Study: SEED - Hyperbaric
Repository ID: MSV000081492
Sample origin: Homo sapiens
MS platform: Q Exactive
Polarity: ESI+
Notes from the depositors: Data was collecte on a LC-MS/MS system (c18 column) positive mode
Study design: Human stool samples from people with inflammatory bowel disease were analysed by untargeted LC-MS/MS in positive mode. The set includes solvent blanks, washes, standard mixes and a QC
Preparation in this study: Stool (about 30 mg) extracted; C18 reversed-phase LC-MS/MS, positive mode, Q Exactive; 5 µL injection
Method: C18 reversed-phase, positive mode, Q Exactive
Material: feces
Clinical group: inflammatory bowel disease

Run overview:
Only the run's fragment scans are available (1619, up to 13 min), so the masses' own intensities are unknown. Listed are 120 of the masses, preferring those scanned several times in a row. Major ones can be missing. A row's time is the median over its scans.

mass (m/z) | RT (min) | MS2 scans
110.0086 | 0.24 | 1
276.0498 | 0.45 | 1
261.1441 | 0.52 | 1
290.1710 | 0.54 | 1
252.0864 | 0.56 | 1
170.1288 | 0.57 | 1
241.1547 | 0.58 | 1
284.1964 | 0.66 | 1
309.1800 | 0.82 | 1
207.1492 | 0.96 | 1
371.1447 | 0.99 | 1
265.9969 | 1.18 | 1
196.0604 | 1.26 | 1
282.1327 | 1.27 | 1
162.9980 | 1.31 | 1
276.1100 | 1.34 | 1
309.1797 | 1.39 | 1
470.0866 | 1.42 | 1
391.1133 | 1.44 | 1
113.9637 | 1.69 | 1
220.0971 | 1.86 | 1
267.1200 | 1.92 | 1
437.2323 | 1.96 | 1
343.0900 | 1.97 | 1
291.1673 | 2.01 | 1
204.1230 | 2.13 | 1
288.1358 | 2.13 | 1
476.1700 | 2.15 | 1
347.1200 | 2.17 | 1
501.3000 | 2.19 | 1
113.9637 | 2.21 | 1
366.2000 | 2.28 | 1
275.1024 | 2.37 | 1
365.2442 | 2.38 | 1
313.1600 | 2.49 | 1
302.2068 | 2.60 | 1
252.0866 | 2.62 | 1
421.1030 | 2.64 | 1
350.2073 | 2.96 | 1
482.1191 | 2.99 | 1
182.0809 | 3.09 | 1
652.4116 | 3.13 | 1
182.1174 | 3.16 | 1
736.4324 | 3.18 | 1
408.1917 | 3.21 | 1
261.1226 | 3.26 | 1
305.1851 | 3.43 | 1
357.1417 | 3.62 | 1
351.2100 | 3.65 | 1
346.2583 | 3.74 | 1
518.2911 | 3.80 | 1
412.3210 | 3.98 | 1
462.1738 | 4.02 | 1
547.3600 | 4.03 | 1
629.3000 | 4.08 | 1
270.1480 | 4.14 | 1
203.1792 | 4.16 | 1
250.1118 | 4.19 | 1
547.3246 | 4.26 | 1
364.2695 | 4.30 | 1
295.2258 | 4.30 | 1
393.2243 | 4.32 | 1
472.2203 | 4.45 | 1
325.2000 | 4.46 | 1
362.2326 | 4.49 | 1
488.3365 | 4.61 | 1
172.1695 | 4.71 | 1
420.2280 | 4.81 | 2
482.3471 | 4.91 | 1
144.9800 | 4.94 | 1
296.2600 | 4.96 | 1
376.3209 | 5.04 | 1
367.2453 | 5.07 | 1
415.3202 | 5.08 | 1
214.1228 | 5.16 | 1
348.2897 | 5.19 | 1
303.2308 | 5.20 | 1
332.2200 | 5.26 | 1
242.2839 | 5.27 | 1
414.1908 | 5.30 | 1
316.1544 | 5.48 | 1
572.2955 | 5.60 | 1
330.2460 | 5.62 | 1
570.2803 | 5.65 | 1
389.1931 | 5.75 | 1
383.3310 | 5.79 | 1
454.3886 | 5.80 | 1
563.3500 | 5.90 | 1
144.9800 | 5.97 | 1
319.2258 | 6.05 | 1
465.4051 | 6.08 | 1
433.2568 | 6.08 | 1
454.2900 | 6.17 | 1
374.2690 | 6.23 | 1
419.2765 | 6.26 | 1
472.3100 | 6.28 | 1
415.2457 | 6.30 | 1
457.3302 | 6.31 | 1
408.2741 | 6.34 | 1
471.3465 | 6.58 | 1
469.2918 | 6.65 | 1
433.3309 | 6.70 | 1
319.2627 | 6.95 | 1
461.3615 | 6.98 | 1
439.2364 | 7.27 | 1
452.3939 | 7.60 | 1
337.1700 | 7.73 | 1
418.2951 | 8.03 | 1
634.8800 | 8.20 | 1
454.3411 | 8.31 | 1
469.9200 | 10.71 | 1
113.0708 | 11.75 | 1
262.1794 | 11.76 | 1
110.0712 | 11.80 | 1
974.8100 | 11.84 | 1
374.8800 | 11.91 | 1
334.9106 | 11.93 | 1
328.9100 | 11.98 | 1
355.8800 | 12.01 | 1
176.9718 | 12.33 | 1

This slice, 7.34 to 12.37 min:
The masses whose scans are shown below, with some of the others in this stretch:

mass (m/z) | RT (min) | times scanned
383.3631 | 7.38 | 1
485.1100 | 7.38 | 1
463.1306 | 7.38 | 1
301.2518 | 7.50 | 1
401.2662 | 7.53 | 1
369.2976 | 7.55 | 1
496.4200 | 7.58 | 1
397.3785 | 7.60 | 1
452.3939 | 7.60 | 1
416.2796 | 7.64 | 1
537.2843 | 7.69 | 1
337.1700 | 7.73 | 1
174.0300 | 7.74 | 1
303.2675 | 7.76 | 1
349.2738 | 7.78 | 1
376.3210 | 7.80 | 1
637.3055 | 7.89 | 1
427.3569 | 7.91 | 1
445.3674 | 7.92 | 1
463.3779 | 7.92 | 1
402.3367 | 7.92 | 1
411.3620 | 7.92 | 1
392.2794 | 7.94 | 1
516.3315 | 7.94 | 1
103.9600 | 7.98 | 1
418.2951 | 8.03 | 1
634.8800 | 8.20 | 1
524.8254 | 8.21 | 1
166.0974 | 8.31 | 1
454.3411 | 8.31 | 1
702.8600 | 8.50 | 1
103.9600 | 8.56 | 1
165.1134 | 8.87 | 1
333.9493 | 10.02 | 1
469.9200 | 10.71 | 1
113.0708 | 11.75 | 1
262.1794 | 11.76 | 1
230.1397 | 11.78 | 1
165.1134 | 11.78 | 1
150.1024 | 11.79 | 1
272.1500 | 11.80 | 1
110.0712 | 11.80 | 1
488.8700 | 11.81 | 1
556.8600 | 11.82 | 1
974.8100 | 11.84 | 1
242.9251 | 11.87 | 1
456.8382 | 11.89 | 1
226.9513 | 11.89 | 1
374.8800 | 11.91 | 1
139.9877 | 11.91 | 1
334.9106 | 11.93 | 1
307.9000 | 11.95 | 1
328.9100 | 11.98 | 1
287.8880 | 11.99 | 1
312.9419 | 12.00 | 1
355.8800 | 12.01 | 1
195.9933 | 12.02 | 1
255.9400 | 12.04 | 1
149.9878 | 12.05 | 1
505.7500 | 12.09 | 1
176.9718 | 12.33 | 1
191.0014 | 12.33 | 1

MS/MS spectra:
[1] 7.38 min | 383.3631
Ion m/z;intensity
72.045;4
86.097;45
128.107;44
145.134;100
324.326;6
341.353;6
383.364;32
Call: Ion C23H47N2O2+, likely [M+H]+ of C23H46N2O2; structure open.
Structure candidates for C23H46N2O2 [M+H]+, most likely first: CCCCCCCCCCCCCCCC(=O)NCCCCCNC(C)=O (in silico) (19%); not listed (81%)
Annotated peaks: m/z 72.045 C3H6NO+; m/z 86.097 C5H12N+; m/z 128.107 C7H14NO+; m/z 145.134 C7H17N2O+; m/z 324.326 C21H42NO+ (C2H5NO lost); m/z 341.353 C21H45N2O+ (C2H2O lost); m/z 383.364 C23H47N2O2+ (precursor)

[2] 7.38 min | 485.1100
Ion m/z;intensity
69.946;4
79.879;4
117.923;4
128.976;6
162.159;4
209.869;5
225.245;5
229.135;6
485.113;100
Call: Composition C23H21F3N2NaO3S+; not identified further. Another ion of the same compound would help confirm this.

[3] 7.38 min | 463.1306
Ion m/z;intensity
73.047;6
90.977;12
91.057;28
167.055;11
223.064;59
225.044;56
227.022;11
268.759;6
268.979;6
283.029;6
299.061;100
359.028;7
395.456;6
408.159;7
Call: Likely siloxane background ion.

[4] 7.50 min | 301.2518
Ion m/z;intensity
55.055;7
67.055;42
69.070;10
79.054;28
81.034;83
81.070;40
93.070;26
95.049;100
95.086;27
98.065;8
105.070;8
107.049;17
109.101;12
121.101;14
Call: Composition C21H33O+; not identified further.
Structure candidates, most likely first: 2-[(1E,8Z,11Z)-heptadeca-1,8,11-trienyl]furan, CCCCCC=CCC=CCCCCCC=Cc1ccco1 as [M+H]+ (44%); 1,4-Epoxy-16-hydroxyheneicos-1,3,12,14-tetraene, CCCCCC(O)C=CC=CCCCCCCCc1ccco1 as [M+H-H2O]+ (9%); not listed (47%)
Annotated peaks: m/z 55.055 C4H7+; m/z 67.055 C5H7+; m/z 69.070 C5H9+; m/z 79.054 C6H7+; m/z 81.034 C5H5O+; m/z 81.070 C6H9+; m/z 93.070 C7H9+; m/z 95.049 C6H7O+; m/z 95.086 C7H11+; m/z 105.070 C8H9+; m/z 107.049 C7H7O+; m/z 109.101 C8H13+; m/z 121.101 C9H13+

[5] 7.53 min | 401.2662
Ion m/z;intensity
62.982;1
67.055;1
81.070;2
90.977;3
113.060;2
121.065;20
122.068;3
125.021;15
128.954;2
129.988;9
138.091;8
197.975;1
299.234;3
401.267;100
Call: Low-mass fragments fit 138.091 C8H12NO+, 121.065 C8H9O+, 113.060 C6H9O2+, 81.070 C6H9+.

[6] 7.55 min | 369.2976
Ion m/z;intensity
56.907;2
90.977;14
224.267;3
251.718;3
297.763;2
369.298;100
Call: Tentative composition C20H42NaO4+. Another ion of the same compound would help confirm this.

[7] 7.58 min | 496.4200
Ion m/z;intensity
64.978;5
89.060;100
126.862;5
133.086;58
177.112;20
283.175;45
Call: Ion C26H58NO7+, likely [M+NH4]+ of C26H54O7; structure open. Class: Organooxygen compounds.
Annotated peaks: m/z 283.175 C12H27O7+

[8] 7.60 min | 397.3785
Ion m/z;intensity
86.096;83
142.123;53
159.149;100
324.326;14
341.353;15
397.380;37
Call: Ion C24H49N2O2+, likely [M+H]+ of C24H48N2O2; structure open.
Structure candidates for C24H48N2O2 [M+H]+, most likely first: CCCCCCCCCCCCCCCC(=O)NCCCCCNC(=O)CC (in silico) (13%); not listed (87%)
Annotated peaks: m/z 86.096 C5H12N+; m/z 142.123 C8H16NO+; m/z 159.149 C8H19N2O+; m/z 324.326 C21H42NO+ (C3H7NO lost); m/z 341.353 C21H45N2O+ (C3H4O lost); m/z 397.380 C24H49N2O2+ (precursor)

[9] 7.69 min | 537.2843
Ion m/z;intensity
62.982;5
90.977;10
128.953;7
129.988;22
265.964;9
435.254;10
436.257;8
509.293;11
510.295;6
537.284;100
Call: Formula candidates: C27H46NaO7S+, score 0.08.

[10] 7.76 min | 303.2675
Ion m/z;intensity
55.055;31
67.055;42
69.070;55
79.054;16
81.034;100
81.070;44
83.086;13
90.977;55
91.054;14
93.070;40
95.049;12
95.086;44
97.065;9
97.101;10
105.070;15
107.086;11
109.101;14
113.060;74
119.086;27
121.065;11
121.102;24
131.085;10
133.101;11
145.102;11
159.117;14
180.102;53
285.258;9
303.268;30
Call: Tentative composition C21H35O+.
Annotated peaks: m/z 55.055 C4H7+; m/z 67.055 C5H7+; m/z 69.070 C5H9+; m/z 79.054 C6H7+; m/z 81.034 C5H5O+; m/z 81.070 C6H9+; m/z 83.086 C6H11+; m/z 91.054 C7H7+; m/z 93.070 C7H9+; m/z 95.049 C6H7O+; m/z 95.086 C7H11+; m/z 97.065 C6H9O+; m/z 97.101 C7H13+; m/z 105.070 C8H9+; m/z 107.086 C8H11+; m/z 109.101 C8H13+; m/z 119.086 C9H11+; m/z 121.065 C8H9O+; m/z 121.102 C9H13+; m/z 131.085 C10H11+; m/z 133.101 C10H13+; m/z 145.102 C11H13+; m/z 159.117 C12H15+; m/z 285.258 C21H33+ (H2O lost); m/z 303.268 C21H35O+ (precursor)

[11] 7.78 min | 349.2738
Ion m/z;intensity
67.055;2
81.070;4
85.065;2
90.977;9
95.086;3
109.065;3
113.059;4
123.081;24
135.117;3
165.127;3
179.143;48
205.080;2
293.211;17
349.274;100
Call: Tentative composition C22H37O3+.
Annotated peaks: m/z 67.055 C5H7+; m/z 81.070 C6H9+; m/z 85.065 C5H9O+; m/z 95.086 C7H11+; m/z 109.065 C7H9O+; m/z 113.059 C6H9O2+; m/z 123.081 C8H11O+; m/z 135.117 C10H15+; m/z 165.127 C11H17O+; m/z 179.143 C12H19O+; m/z 293.211 C18H29O3+ (C4H8 lost); m/z 349.274 C22H37O3+ (precursor)

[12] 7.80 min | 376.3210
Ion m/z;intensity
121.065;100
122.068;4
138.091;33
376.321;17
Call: [M+H]+ of C24H41NO2; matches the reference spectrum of CCCCCCCCCCCCCCCC(=O)NCCc1ccc(O)cc1. Chain, branch and double-bond positions are not determined.
Annotated peaks: m/z 121.065 C8H9O+; m/z 138.091 C8H12NO+; m/z 376.321 C24H42NO2+ (precursor)

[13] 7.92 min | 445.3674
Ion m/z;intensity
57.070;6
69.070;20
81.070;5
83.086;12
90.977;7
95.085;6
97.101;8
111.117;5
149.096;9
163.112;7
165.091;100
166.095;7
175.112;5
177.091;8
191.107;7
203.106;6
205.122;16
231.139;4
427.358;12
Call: Composition C29H49O3+; not identified further. Class: Prenol lipids.
Annotated peaks: m/z 57.070 C4H9+; m/z 69.070 C5H9+; m/z 81.070 C6H9+; m/z 83.086 C6H11+; m/z 95.085 C7H11+; m/z 97.101 C7H13+; m/z 111.117 C8H15+; m/z 149.096 C10H13O+; m/z 163.112 C11H15O+; m/z 165.091 C10H13O2+; m/z 175.112 C12H15O+; m/z 177.091 C11H13O2+; m/z 191.107 C12H15O2+; m/z 203.106 C13H15O2+; m/z 205.122 C13H17O2+; m/z 231.139 C15H19O2+; m/z 427.358 C29H47O2+ (H2O lost)

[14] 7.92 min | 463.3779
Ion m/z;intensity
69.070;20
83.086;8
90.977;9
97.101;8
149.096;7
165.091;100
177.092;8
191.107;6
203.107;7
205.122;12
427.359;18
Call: [M+H]+ of C29H50O4; a weak lead is Cc1c(C)c2c(c(C)c1O)CCC(C)(CCCC(C)CCCC(C)(O)CCCC(C)(C)O)O2 or something close to it. Class: Prenol lipids.
Structure candidates for C29H50O4 [M+H]+, most likely first: Cc1c(C)c2c(c(C)c1O)CCC(C)(CCCC(C)CCCC(C)(O)CCCC(C)(C)O)O2 (15%); Cc1c(C)c2c(c(C)c1O)CCC(C)(CCCC(C)CC(O)CC(C)CCCC(C)(C)O)O2 (5%); not listed (80%)
Annotated peaks: m/z 69.070 C5H9+; m/z 83.086 C6H11+; m/z 97.101 C7H13+; m/z 149.096 C10H13O+; m/z 165.091 C10H13O2+; m/z 177.092 C11H13O2+; m/z 191.107 C12H15O2+; m/z 203.107 C13H15O2+; m/z 205.122 C13H17O2+; m/z 427.359 C29H47O2+ (2 H2O lost)

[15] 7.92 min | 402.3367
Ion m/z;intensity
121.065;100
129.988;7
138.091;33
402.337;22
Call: Ion C26H44NO2+, likely [M+H]+ of C26H43NO2; structure open. Class: Phenols.
Annotated peaks: m/z 121.065 C8H9O+; m/z 138.091 C8H12NO+; m/z 402.337 C26H44NO2+ (precursor)

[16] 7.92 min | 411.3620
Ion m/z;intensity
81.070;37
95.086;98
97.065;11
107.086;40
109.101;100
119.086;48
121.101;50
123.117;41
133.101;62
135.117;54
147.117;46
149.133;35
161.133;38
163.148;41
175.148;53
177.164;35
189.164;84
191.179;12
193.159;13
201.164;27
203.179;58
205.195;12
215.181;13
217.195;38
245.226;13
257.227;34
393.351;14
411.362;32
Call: Composition C29H47O+; not identified further. Class: Prenol lipids.
Annotated peaks: m/z 81.070 C6H9+; m/z 95.086 C7H11+; m/z 97.065 C6H9O+; m/z 107.086 C8H11+; m/z 109.101 C8H13+; m/z 119.086 C9H11+; m/z 121.101 C9H13+; m/z 123.117 C9H15+; m/z 133.101 C10H13+; m/z 135.117 C10H15+; m/z 147.117 C11H15+; m/z 149.133 C11H17+; m/z 161.133 C12H17+; m/z 163.148 C12H19+; m/z 175.148 C13H19+; m/z 177.164 C13H21+; m/z 189.164 C14H21+; m/z 191.179 C14H23+; m/z 193.159 C13H21O+; m/z 201.164 C15H21+; m/z 203.179 C15H23+; m/z 205.195 C15H25+; m/z 217.195 C16H25+; m/z 245.226 C18H29+; m/z 257.227 C19H29+; m/z 393.351 C29H45+ (H2O lost); m/z 411.362 C29H47O+ (precursor)

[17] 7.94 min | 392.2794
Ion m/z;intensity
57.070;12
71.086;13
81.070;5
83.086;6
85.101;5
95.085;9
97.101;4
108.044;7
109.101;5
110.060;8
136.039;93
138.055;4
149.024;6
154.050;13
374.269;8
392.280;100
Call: Composition C23H38NO4+; not identified further. Class: Benzene and substituted derivatives.
Annotated peaks: m/z 57.070 C4H9+; m/z 71.086 C5H11+; m/z 81.070 C6H9+; m/z 83.086 C6H11+; m/z 85.101 C6H13+; m/z 95.085 C7H11+; m/z 97.101 C7H13+; m/z 108.044 C6H6NO+; m/z 109.101 C8H13+; m/z 110.060 C6H8NO+; m/z 136.039 C7H6NO2+; m/z 138.055 C7H8NO2+; m/z 149.024 C8H5O3+; m/z 154.050 C7H8NO3+; m/z 374.269 C23H36NO3+ (H2O lost); m/z 392.280 C23H38NO4+ (precursor)

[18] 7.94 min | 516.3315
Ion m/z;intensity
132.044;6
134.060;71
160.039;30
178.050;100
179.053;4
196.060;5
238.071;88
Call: Formula candidates: C30H46NO6+, score 0.87. Assuming C30H46NO6+: assigned ions: 238.071 C11H12NO5+, 196.060 C9H10NO4+, 178.050 C9H8NO3+, 160.039 C9H6NO2+, 134.060 C8H8NO+, 132.044 C8H6NO+.

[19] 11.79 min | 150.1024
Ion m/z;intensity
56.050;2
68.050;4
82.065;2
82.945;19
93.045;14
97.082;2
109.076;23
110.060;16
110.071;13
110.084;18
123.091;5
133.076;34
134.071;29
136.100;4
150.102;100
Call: Composition C8H12N3+; not identified further.
Annotated peaks: m/z 56.050 C3H6N+ (C5H6N2 lost); m/z 68.050 C4H6N+ (C4H6N2 lost); m/z 82.065 C5H8N+ (C3H4N2 lost); m/z 93.045 C5H5N2+ (C3H7N lost); m/z 109.076 C6H9N2+ (C2H3N lost); m/z 110.071 C5H8N3+ (C3H4 lost); m/z 123.091 C7H11N2+ (HCN lost); m/z 133.076 C8H9N2+ (NH3 lost); m/z 134.071 C7H8N3+ (CH4 lost); m/z 150.102 C8H12N3+ (precursor)

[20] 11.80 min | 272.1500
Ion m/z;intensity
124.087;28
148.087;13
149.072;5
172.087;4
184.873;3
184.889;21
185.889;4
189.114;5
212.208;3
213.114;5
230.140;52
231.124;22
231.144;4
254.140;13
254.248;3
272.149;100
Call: Composition C14H18N5O+; not identified further. Another ion of the same compound would help confirm this.
Annotated peaks: m/z 124.087 C6H10N3+; m/z 148.087 C8H10N3+; m/z 149.072 C8H9N2O+; m/z 172.087 C10H10N3+; m/z 189.114 C10H13N4+ (C4H5NO lost); m/z 213.114 C12H13N4+ (C2H5NO lost); m/z 230.140 C12H16N5+ (C2H2O lost); m/z 231.124 C12H15N4O+ (C2H3N lost); m/z 254.140 C14H16N5+ (H2O lost); m/z 272.149 C14H18N5O+ (precursor)

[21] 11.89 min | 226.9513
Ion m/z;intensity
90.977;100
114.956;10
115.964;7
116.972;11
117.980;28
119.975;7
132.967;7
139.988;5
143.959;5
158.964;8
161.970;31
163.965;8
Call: Likely salt cluster ion.

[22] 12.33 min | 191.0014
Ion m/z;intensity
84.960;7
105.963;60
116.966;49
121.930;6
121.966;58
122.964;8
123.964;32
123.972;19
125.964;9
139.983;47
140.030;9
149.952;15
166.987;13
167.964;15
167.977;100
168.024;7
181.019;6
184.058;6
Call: Likely inorganic or metal-containing ion.

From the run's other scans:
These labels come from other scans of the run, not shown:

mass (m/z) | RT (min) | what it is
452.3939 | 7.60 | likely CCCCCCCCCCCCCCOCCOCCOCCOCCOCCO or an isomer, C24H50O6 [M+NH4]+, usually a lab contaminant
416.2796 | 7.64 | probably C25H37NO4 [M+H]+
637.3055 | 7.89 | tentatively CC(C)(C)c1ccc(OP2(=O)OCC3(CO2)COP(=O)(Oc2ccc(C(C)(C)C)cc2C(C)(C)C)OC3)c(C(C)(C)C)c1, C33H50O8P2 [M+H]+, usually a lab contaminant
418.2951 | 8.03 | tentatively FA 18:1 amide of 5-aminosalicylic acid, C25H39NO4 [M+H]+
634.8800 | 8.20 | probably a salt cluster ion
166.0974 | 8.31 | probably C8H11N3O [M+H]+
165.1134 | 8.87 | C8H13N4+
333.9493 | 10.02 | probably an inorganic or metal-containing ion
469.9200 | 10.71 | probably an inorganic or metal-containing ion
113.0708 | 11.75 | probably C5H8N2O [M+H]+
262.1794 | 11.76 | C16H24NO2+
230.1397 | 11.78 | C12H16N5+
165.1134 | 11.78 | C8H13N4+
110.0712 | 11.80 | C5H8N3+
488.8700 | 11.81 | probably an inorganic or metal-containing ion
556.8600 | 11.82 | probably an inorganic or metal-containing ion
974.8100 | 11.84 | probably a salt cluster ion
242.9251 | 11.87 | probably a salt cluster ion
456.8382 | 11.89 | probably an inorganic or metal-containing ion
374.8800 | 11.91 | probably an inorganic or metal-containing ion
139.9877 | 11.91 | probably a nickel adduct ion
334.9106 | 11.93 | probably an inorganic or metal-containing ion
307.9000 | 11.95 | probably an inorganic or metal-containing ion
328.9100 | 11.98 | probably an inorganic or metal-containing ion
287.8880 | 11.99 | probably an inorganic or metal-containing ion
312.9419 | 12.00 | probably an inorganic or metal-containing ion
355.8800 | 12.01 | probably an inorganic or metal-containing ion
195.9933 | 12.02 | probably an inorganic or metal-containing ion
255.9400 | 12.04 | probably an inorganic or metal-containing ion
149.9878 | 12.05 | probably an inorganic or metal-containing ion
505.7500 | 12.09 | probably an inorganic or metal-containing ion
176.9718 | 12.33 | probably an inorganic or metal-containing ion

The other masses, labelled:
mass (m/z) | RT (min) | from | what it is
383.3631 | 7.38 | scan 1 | probably C23H46N2O2 [M+H]+
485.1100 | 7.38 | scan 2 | probably C23H21F3N2NaO3S+
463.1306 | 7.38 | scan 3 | probably a siloxane background ion
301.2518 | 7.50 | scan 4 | C21H33O+
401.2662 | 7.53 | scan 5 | unknown
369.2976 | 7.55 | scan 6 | tentatively C20H42NaO4+
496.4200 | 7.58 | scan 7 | probably C26H54O7 [M+NH4]+
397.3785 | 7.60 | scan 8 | probably C24H48N2O2 [M+H]+
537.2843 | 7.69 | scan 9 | unknown
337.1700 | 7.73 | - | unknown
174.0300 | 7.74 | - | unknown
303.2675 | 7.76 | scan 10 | tentatively C21H35O+
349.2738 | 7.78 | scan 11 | tentatively C22H37O3+
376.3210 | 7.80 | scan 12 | putatively CCCCCCCCCCCCCCCC(=O)NCCc1ccc(O)cc1 or an isomer, C24H41NO2 [M+H]+
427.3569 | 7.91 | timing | probably [M+H-2H2O]+ of the molecule that gives 463.3779 (C29H50O4)
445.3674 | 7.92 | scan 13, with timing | probably [M+H-H2O]+ of the molecule that gives 463.3779 (C29H50O4)
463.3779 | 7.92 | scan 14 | tentatively Cc1c(C)c2c(c(C)c1O)CCC(C)(CCCC(C)CCCC(C)(O)CCCC(C)(C)O)O2 or an isomer, C29H50O4 [M+H]+
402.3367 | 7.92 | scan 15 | probably C26H43NO2 [M+H]+
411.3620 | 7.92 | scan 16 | C29H47O+
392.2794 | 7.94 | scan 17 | C23H38NO4+
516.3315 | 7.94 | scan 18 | unknown
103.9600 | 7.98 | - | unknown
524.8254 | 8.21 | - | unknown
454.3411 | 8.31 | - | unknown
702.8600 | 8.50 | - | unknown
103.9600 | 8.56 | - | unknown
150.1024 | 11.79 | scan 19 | C8H12N3+
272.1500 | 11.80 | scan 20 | probably C14H18N5O+
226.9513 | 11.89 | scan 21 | probably a salt cluster ion
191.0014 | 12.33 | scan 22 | probably an inorganic or metal-containing ion

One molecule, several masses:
- At 7.92 min, 3 masses probably come from one molecule, tentatively Cc1c(C)c2c(c(C)c1O)CCC(C)(CCCC(C)CCCC(C)(O)CCCC(C)(C)O)O2 or an isomer (C29H50O4): 463.3779 [M+H]+, 445.3674 [M+H-H2O]+ and 427.3569 [M+H-2H2O]+.